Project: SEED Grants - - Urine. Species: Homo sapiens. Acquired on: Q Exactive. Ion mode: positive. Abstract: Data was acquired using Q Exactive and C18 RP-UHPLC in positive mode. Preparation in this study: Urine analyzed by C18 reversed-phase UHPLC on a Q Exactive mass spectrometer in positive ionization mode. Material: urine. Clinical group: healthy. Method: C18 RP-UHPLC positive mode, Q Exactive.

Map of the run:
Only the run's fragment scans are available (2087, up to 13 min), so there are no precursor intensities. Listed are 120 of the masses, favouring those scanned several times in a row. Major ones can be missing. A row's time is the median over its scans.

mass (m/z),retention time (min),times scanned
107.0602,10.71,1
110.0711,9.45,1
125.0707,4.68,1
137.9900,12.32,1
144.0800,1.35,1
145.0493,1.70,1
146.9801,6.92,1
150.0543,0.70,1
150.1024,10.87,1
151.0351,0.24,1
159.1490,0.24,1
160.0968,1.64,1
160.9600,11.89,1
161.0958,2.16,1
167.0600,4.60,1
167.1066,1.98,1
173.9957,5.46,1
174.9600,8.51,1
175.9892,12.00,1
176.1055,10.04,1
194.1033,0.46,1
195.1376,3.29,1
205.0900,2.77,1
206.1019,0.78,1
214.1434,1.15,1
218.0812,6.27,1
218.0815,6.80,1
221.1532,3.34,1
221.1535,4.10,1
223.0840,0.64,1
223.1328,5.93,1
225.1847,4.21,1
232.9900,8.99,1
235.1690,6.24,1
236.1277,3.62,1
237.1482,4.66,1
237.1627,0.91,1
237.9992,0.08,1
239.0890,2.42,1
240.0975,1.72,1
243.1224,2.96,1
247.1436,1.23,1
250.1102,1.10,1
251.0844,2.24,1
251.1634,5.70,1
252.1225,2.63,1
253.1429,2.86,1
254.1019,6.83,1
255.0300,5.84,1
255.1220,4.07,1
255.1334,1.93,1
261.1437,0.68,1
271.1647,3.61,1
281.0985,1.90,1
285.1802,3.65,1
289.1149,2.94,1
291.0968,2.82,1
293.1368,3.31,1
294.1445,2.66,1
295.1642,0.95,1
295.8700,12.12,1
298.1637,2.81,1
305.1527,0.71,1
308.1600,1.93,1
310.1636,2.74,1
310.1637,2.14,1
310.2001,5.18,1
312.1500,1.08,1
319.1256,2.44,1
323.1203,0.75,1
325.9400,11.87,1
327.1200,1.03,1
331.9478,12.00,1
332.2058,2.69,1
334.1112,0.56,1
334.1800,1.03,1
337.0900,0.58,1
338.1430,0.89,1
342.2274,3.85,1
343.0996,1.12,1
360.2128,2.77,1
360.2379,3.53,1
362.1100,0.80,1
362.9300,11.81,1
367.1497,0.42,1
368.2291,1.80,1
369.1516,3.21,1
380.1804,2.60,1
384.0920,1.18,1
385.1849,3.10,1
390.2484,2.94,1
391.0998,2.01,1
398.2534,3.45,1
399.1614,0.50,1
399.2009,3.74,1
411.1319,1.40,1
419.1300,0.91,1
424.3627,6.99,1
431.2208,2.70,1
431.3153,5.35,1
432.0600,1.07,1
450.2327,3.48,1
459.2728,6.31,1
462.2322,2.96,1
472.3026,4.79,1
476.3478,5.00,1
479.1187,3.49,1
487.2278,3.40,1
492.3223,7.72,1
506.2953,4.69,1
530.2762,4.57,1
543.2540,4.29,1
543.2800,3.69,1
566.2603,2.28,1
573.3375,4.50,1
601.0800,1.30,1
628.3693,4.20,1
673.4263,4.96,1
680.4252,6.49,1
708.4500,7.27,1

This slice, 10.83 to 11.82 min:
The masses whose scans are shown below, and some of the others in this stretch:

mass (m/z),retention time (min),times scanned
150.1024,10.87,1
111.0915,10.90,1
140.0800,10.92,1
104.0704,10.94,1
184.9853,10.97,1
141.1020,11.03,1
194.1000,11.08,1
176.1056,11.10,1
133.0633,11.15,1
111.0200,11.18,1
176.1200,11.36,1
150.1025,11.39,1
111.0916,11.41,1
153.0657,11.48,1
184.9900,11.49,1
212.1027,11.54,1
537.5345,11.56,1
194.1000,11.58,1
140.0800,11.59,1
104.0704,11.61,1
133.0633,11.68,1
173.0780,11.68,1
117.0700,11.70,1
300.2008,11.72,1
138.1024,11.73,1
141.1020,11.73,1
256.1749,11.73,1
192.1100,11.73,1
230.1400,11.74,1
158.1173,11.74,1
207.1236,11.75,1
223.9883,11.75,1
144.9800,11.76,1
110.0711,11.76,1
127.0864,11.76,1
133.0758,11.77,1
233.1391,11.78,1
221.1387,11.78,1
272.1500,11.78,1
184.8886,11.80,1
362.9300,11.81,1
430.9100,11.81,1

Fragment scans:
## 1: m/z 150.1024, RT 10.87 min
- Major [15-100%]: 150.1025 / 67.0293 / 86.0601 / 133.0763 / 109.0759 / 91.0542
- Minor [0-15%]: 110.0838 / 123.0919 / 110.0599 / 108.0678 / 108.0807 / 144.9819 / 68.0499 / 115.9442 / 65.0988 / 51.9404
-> Ion formula C8H12N3+; adduct and structure open. (p = 0.99).
Annotated peaks:
  m/z 67.0293 C3H3N2+
  m/z 68.0499 C4H6N+
  m/z 91.0542 C7H7+
  m/z 108.0807 C7H10N+
  m/z 109.0759 C6H9N2+
  m/z 123.0919 C7H11N2+
  m/z 133.0763 C8H9N2+
  m/z 150.1025 precursor

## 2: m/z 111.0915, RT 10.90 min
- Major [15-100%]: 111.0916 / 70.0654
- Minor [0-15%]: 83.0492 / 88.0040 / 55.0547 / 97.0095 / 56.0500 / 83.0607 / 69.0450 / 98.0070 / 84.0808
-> Ion formula C6H11N2+; adduct and structure open. (p = 1.00).
Annotated peaks:
  m/z 55.0547 C4H7+
  m/z 56.0500 C3H6N+
  m/z 69.0450 C3H5N2+
  m/z 70.0654 C4H8N+
  m/z 83.0607 C4H7N2+
  m/z 84.0808 C5H10N+
  m/z 111.0916 precursor

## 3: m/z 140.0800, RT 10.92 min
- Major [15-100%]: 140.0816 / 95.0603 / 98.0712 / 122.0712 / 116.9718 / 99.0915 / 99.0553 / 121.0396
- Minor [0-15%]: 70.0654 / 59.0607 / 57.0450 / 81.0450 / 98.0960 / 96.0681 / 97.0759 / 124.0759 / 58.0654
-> Ion formula C6H10N3O+; adduct and structure open. (p = 0.92).
Annotated peaks:
  m/z 57.0450 C2H5N2+
  m/z 58.0654 C3H8N+
  m/z 59.0607 C2H7N2+
  m/z 70.0654 C4H8N+
  m/z 81.0450 C4H5N2+
  m/z 95.0603 C5H7N2+
  m/z 97.0759 C5H9N2+
  m/z 98.0712 C4H8N3+
  m/z 99.0553 C4H7N2O+
  m/z 122.0712 C6H8N3+
  m/z 140.0816 precursor

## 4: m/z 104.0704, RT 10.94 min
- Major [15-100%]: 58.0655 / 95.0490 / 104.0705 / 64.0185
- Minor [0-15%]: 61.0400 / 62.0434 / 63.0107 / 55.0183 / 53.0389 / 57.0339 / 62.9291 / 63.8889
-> Likely formula C4H9NO2 ([M+H]+, ion C4H10NO2+). (p = 0.98). Class: Carboxylic acids and derivatives.
Ranked candidates for C4H9NO2 [M+H]+:
  2-aminobutyric acid, CCC(N)C(=O)O 0.21
  Dimethylglycine, CN(C)CC(=O)O 0.08
  other 0.71
Annotated peaks:
  m/z 58.0655 C3H8N+
  m/z 104.0705 precursor

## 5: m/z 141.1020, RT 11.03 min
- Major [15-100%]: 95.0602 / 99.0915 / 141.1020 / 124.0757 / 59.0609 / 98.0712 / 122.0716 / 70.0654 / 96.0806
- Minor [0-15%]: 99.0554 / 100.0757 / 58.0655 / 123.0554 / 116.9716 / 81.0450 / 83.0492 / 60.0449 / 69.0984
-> Ion formula C7H13N2O+; adduct and structure open. (p = 0.99).
Annotated peaks:
  m/z 58.0655 C3H8N+
  m/z 59.0609 C2H7N2+
  m/z 60.0449 C2H6NO+
  m/z 70.0654 C4H8N+
  m/z 81.0450 C4H5N2+
  m/z 83.0492 C5H7O+
  m/z 95.0602 C5H7N2+
  m/z 96.0806 C6H10N+
  m/z 99.0554 C4H7N2O+
  m/z 99.0915 C5H11N2+
  m/z 124.0757 C7H10NO+
  m/z 141.1020 precursor

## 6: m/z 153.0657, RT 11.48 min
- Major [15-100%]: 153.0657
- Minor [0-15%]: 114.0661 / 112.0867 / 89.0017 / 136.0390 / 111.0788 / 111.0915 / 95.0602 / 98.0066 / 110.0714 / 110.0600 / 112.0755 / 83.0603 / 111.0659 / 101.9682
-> Likely formula C7H8N2O2 ([M+H]+, ion C7H9N2O2+).

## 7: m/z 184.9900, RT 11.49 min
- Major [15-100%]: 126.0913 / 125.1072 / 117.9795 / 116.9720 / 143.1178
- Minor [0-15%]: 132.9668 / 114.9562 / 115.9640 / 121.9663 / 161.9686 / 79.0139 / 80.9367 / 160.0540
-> Reads as inorganic or metal-containing ion. (p = 0.80)

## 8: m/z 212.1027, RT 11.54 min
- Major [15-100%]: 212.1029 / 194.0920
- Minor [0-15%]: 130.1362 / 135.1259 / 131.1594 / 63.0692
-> Tentative composition C9H14N3O3+. (p = 0.80).
Annotated peaks:
  m/z 194.0920 C9H12N3O2+
  m/z 212.1029 precursor

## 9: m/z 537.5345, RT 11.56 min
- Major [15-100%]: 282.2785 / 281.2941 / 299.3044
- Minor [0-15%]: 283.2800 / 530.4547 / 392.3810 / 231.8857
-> [M+H]+ of C34H68N2O2; a weak lead is N-[2-(hexadecanoylamino)ethyl]hexadecanamide, CCCCCCCCCCCCCCCC(=O)NCCNC(=O)CCCCCCCCCCCCCCC or something close to it. (p = 0.68). Class: Fatty Acyls.
Annotated peaks:
  m/z 281.2941 C18H37N2+
  m/z 282.2785 C18H36NO+
  m/z 299.3044 C18H39N2O+

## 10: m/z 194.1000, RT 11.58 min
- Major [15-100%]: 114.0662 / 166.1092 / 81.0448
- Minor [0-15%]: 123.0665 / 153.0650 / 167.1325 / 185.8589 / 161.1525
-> Low-mass fragments fit 114.0662 C4H8N3O+, 81.0448 C4H5N2+.

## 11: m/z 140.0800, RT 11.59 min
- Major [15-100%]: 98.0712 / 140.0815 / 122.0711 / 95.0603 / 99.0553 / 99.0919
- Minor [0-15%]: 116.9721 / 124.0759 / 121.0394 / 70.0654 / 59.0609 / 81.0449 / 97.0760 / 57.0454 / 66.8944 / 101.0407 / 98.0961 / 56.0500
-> Low-mass fragments fit 122.0711 C6H8N3+, 99.0553 C4H7N2O+, 98.0712 C4H8N3+, 97.0760 C5H9N2+, 95.0603 C5H7N2+, 70.0654 C4H8N+, 59.0609 C2H7N2+, 57.0454 C2H5N2+, 56.0500 C3H6N+.

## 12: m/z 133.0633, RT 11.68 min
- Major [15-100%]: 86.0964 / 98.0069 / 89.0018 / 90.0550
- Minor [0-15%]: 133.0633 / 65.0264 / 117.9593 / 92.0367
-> Low-mass fragments fit 86.0964 C5H12N+.

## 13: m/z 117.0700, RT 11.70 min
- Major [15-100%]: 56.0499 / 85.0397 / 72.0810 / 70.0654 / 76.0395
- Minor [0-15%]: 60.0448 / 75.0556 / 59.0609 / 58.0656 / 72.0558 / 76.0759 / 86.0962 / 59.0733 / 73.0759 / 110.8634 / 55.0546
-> No confident match or formula.

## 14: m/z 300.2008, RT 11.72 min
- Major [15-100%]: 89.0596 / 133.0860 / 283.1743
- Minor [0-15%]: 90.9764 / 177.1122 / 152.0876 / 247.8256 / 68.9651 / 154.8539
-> [M+NH4]+ of C12H26O7: Hexaethylene glycol, OCCOCCOCCOCCOCCOCCO, or an isomer much like it. (p = 0.92). Class: Organooxygen compounds.
Ranked candidates for C12H26O7 [M+NH4]+:
  Hexaethylene glycol, OCCOCCOCCOCCOCCOCCO 0.46
  other 0.54
Annotated peaks:
  m/z 89.0596 C4H9O2+
  m/z 133.0860 C6H13O3+
  m/z 283.1743 C12H27O7+

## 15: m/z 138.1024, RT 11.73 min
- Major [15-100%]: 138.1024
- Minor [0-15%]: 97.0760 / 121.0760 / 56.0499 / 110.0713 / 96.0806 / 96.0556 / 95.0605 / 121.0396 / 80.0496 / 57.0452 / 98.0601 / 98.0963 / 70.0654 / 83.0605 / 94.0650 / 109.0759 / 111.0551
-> Ion formula C7H12N3+; adduct and structure open. (p = 1.00).
Annotated peaks:
  m/z 56.0499 C3H6N+
  m/z 57.0452 C2H5N2+
  m/z 70.0654 C4H8N+
  m/z 80.0496 C5H6N+
  m/z 83.0605 C4H7N2+
  m/z 94.0650 C6H8N+
  m/z 95.0605 C5H7N2+
  m/z 96.0556 C4H6N3+
  m/z 96.0806 C6H10N+
  m/z 97.0760 C5H9N2+
  m/z 98.0963 C6H12N+
  m/z 109.0759 C6H9N2+
  m/z 110.0713 C5H8N3+
  m/z 121.0760 C7H9N2+
  m/z 138.1024 precursor

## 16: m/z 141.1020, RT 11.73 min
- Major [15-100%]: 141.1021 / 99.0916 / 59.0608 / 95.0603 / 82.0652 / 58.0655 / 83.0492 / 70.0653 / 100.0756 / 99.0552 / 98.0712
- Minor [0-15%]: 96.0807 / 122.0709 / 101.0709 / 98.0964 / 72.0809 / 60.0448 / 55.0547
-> Ion formula C7H13N2O+; adduct and structure open. (p = 1.00).
Annotated peaks:
  m/z 55.0547 C4H7+
  m/z 58.0655 C3H8N+
  m/z 59.0608 C2H7N2+
  m/z 60.0448 C2H6NO+
  m/z 70.0653 C4H8N+
  m/z 72.0809 C4H10N+
  m/z 82.0652 C5H8N+
  m/z 83.0492 C5H7O+
  m/z 95.0603 C5H7N2+
  m/z 96.0807 C6H10N+
  m/z 98.0964 C6H12N+
  m/z 99.0552 C4H7N2O+
  m/z 99.0916 C5H11N2+
  m/z 100.0756 C5H10NO+
  m/z 101.0709 C4H9N2O+
  m/z 141.1021 precursor

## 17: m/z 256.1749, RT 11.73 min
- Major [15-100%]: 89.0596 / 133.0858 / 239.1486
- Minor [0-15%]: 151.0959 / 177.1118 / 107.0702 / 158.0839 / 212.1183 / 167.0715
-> pentaethylene glycol, OCCOCCOCCOCCOCCO; C10H22O6, [M+NH4]+. No standard was run. (p = 0.91). Class: Organooxygen compounds.
Ranked candidates for C10H22O6 [M+NH4]+:
  pentaethylene glycol, OCCOCCOCCOCCOCCO 0.91
  other 0.09
Annotated peaks:
  m/z 89.0596 C4H9O2+
  m/z 133.0858 C6H13O3+
  m/z 239.1486 C10H23O6+

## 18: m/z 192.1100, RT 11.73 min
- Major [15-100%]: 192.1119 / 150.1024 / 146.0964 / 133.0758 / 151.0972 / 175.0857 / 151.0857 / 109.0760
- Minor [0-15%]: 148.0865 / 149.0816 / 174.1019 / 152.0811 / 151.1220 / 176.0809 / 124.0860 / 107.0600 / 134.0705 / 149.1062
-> Low-mass fragments fit 150.1024 C8H12N3+, 148.0865 C8H10N3+, 134.0705 C7H8N3+, 109.0760 C6H9N2+.

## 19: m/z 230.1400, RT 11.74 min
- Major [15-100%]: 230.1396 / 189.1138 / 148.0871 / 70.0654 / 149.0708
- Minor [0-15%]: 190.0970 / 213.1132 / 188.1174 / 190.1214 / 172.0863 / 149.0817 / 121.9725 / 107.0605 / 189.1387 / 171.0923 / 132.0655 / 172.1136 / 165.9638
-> Tentative composition C12H16N5+. (p = 0.74).
Annotated peaks:
  m/z 70.0654 C4H8N+
  m/z 107.0605 C6H7N2+
  m/z 148.0871 C8H10N3+
  m/z 149.0817 C7H9N4+
  m/z 171.0923 C11H11N2+
  m/z 172.0863 C10H10N3+
  m/z 188.1174 C11H14N3+
  m/z 189.1138 C10H13N4+
  m/z 190.1214 C10H14N4+•
  m/z 213.1132 C12H13N4+
  m/z 230.1396 precursor

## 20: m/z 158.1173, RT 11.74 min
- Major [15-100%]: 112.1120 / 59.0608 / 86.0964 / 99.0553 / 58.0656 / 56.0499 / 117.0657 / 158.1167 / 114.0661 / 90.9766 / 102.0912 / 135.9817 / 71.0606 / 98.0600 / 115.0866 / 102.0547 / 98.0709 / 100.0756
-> Likely formula C8H15NO2 ([M+H]+, ion C8H16NO2+). (p = 0.95).
Annotated peaks:
  m/z 56.0499 C3H6N+
  m/z 58.0656 C3H8N+
  m/z 86.0964 C5H12N+
  m/z 98.0600 C5H8NO+
  m/z 100.0756 C5H10NO+
  m/z 102.0547 C4H8NO2+
  m/z 102.0912 C5H12NO+
  m/z 112.1120 C7H14N+
  m/z 158.1167 precursor

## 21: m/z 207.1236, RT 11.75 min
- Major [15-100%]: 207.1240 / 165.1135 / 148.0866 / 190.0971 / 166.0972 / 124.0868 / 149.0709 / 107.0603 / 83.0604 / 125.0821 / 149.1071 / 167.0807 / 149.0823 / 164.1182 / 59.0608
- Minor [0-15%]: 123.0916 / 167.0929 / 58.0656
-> Ion formula C10H15N4O+; adduct and structure open. (p = 1.00).
Annotated peaks:
  m/z 58.0656 C3H8N+
  m/z 59.0608 C2H7N2+
  m/z 83.0604 C4H7N2+
  m/z 107.0603 C6H7N2+
  m/z 123.0916 C7H11N2+
  m/z 124.0868 C6H10N3+
  m/z 125.0821 C5H9N4+
  m/z 148.0866 C8H10N3+
  m/z 149.0709 C8H9N2O+
  m/z 149.0823 C7H9N4+
  m/z 149.1071 C9H13N2+
  m/z 164.1182 C9H14N3+
  m/z 165.1135 C8H13N4+
  m/z 166.0972 C8H12N3O+
  m/z 167.0929 C7H11N4O+
  m/z 190.0971 C10H12N3O+
  m/z 207.1240 precursor

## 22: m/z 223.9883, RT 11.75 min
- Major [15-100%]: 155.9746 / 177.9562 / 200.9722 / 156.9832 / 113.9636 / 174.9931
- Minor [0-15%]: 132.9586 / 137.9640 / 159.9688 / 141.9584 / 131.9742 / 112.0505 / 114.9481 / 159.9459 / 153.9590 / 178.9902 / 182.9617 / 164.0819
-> Reads as inorganic or metal-containing ion. (p = 0.80)

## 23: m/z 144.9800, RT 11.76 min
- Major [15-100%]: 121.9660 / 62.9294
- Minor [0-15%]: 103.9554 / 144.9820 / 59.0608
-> Reads as inorganic or metal-containing ion. This scan alone may not settle the call. (p = 0.78)

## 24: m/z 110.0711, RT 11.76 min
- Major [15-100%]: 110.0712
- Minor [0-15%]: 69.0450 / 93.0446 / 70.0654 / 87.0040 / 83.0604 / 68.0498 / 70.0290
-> Ion formula C5H8N3+; adduct and structure open. (p = 1.00).
Annotated peaks:
  m/z 68.0498 C4H6N+
  m/z 69.0450 C3H5N2+
  m/z 70.0654 C4H8N+
  m/z 83.0604 C4H7N2+
  m/z 93.0446 C5H5N2+
  m/z 110.0712 precursor

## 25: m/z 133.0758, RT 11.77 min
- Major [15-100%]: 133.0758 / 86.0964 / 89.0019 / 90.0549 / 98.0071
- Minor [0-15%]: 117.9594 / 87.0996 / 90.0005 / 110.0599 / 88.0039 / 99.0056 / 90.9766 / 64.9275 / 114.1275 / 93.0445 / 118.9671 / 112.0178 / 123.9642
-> Tentative composition C8H9N2+. The call may need more than this one scan. Much of the strong signal is not assigned to this ion.

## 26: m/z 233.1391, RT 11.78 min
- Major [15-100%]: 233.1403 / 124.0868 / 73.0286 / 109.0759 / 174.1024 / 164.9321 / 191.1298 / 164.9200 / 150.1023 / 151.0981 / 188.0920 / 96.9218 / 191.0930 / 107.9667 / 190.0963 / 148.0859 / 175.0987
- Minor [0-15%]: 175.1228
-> Tentative composition C12H17N4O+. This scan alone may not settle the call. (p = 0.76).
Annotated peaks:
  m/z 109.0759 C6H9N2+
  m/z 124.0868 C6H10N3+
  m/z 148.0859 C8H10N3+
  m/z 150.1023 C8H12N3+
  m/z 151.0981 C7H11N4+
  m/z 174.1024 C10H12N3+
  m/z 175.0987 C11H13NO+•
  m/z 175.1228 C11H15N2+
  m/z 191.0930 C9H11N4O+
  m/z 191.1298 C10H15N4+
  m/z 233.1403 precursor

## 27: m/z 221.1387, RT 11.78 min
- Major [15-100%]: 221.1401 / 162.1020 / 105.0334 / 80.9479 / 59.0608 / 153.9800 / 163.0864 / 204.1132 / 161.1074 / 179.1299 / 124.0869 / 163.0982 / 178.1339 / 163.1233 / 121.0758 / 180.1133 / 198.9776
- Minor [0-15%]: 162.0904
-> Tentative composition C11H17N4O+. Another ion of the same compound would help confirm this. (p = 0.58).
Annotated peaks:
  m/z 59.0608 C2H7N2+
  m/z 105.0334 C7H5O+
  m/z 121.0758 C7H9N2+
  m/z 124.0869 C6H10N3+
  m/z 161.1074 C10H13N2+
  m/z 162.0904 C10H12NO+
  m/z 162.1020 C9H12N3+
  m/z 163.0864 C9H11N2O+
  m/z 163.0982 C8H11N4+
  m/z 163.1233 C10H15N2+
  m/z 178.1339 C10H16N3+
  m/z 180.1133 C9H14N3O+
  m/z 204.1132 C11H14N3O+
  m/z 221.1401 precursor

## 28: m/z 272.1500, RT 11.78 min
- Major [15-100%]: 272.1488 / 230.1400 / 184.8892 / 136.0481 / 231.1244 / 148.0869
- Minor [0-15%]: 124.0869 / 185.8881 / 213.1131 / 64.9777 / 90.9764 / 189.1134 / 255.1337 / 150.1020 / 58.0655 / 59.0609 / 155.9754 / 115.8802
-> Ion formula C14H18N5O+; adduct and structure open. Another ion of the same compound would help confirm this. (p = 0.94).
Annotated peaks:
  m/z 58.0655 C3H8N+
  m/z 59.0609 C2H7N2+
  m/z 124.0869 C6H10N3+
  m/z 148.0869 C8H10N3+
  m/z 150.1020 C8H12N3+
  m/z 189.1134 C10H13N4+
  m/z 213.1131 C12H13N4+
  m/z 230.1400 C12H16N5+
  m/z 231.1244 C12H15N4O+
  m/z 272.1488 precursor

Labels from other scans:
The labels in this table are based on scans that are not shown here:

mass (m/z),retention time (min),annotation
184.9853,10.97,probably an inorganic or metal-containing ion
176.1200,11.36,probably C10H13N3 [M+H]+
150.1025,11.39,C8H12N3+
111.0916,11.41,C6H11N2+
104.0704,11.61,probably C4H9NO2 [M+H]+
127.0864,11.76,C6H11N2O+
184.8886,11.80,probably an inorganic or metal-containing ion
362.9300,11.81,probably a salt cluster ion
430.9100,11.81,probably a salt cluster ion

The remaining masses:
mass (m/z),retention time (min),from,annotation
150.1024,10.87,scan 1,C8H12N3+
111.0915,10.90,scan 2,C6H11N2+
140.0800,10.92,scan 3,C6H10N3O+
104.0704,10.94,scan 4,probably C4H9NO2 [M+H]+
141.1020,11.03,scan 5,C7H13N2O+
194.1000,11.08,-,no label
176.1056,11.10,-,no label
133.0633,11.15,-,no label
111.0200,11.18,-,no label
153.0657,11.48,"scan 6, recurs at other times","probably C7H8N2O2 [M+H]+ (perhaps background, or a peak's tail)"
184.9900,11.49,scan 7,probably an inorganic or metal-containing ion
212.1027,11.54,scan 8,tentatively C9H14N3O3+
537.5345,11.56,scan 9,"tentatively N-[2-(hexadecanoylamino)ethyl]hexadecanamide or an isomer, C34H68N2O2 [M+H]+, usually a lab contaminant"
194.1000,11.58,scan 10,no label
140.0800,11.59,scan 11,no label
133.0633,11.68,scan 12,no label
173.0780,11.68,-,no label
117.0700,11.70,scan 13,no label
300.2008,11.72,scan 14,"Hexaethylene glycol or an isomer, C12H26O7 [M+NH4]+, usually a lab contaminant"
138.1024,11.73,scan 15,C7H12N3+
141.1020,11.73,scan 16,C7H13N2O+
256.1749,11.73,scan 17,"pentaethylene glycol, C10H22O6 [M+NH4]+, usually a lab contaminant"
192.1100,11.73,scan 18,no label
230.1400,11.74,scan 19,tentatively C12H16N5+
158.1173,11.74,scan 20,probably C8H15NO2 [M+H]+
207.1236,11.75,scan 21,C10H15N4O+
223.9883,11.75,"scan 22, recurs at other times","probably an inorganic or metal-containing ion (perhaps background, or a peak's tail)"
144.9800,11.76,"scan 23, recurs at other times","probably an inorganic or metal-containing ion (perhaps background, or a peak's tail)"
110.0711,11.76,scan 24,C5H8N3+
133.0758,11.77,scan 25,tentatively C8H9N2+ (the spectrum may be mixed)
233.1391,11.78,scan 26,tentatively C12H17N4O+
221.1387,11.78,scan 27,tentatively C11H17N4O+
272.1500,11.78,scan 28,probably C14H18N5O+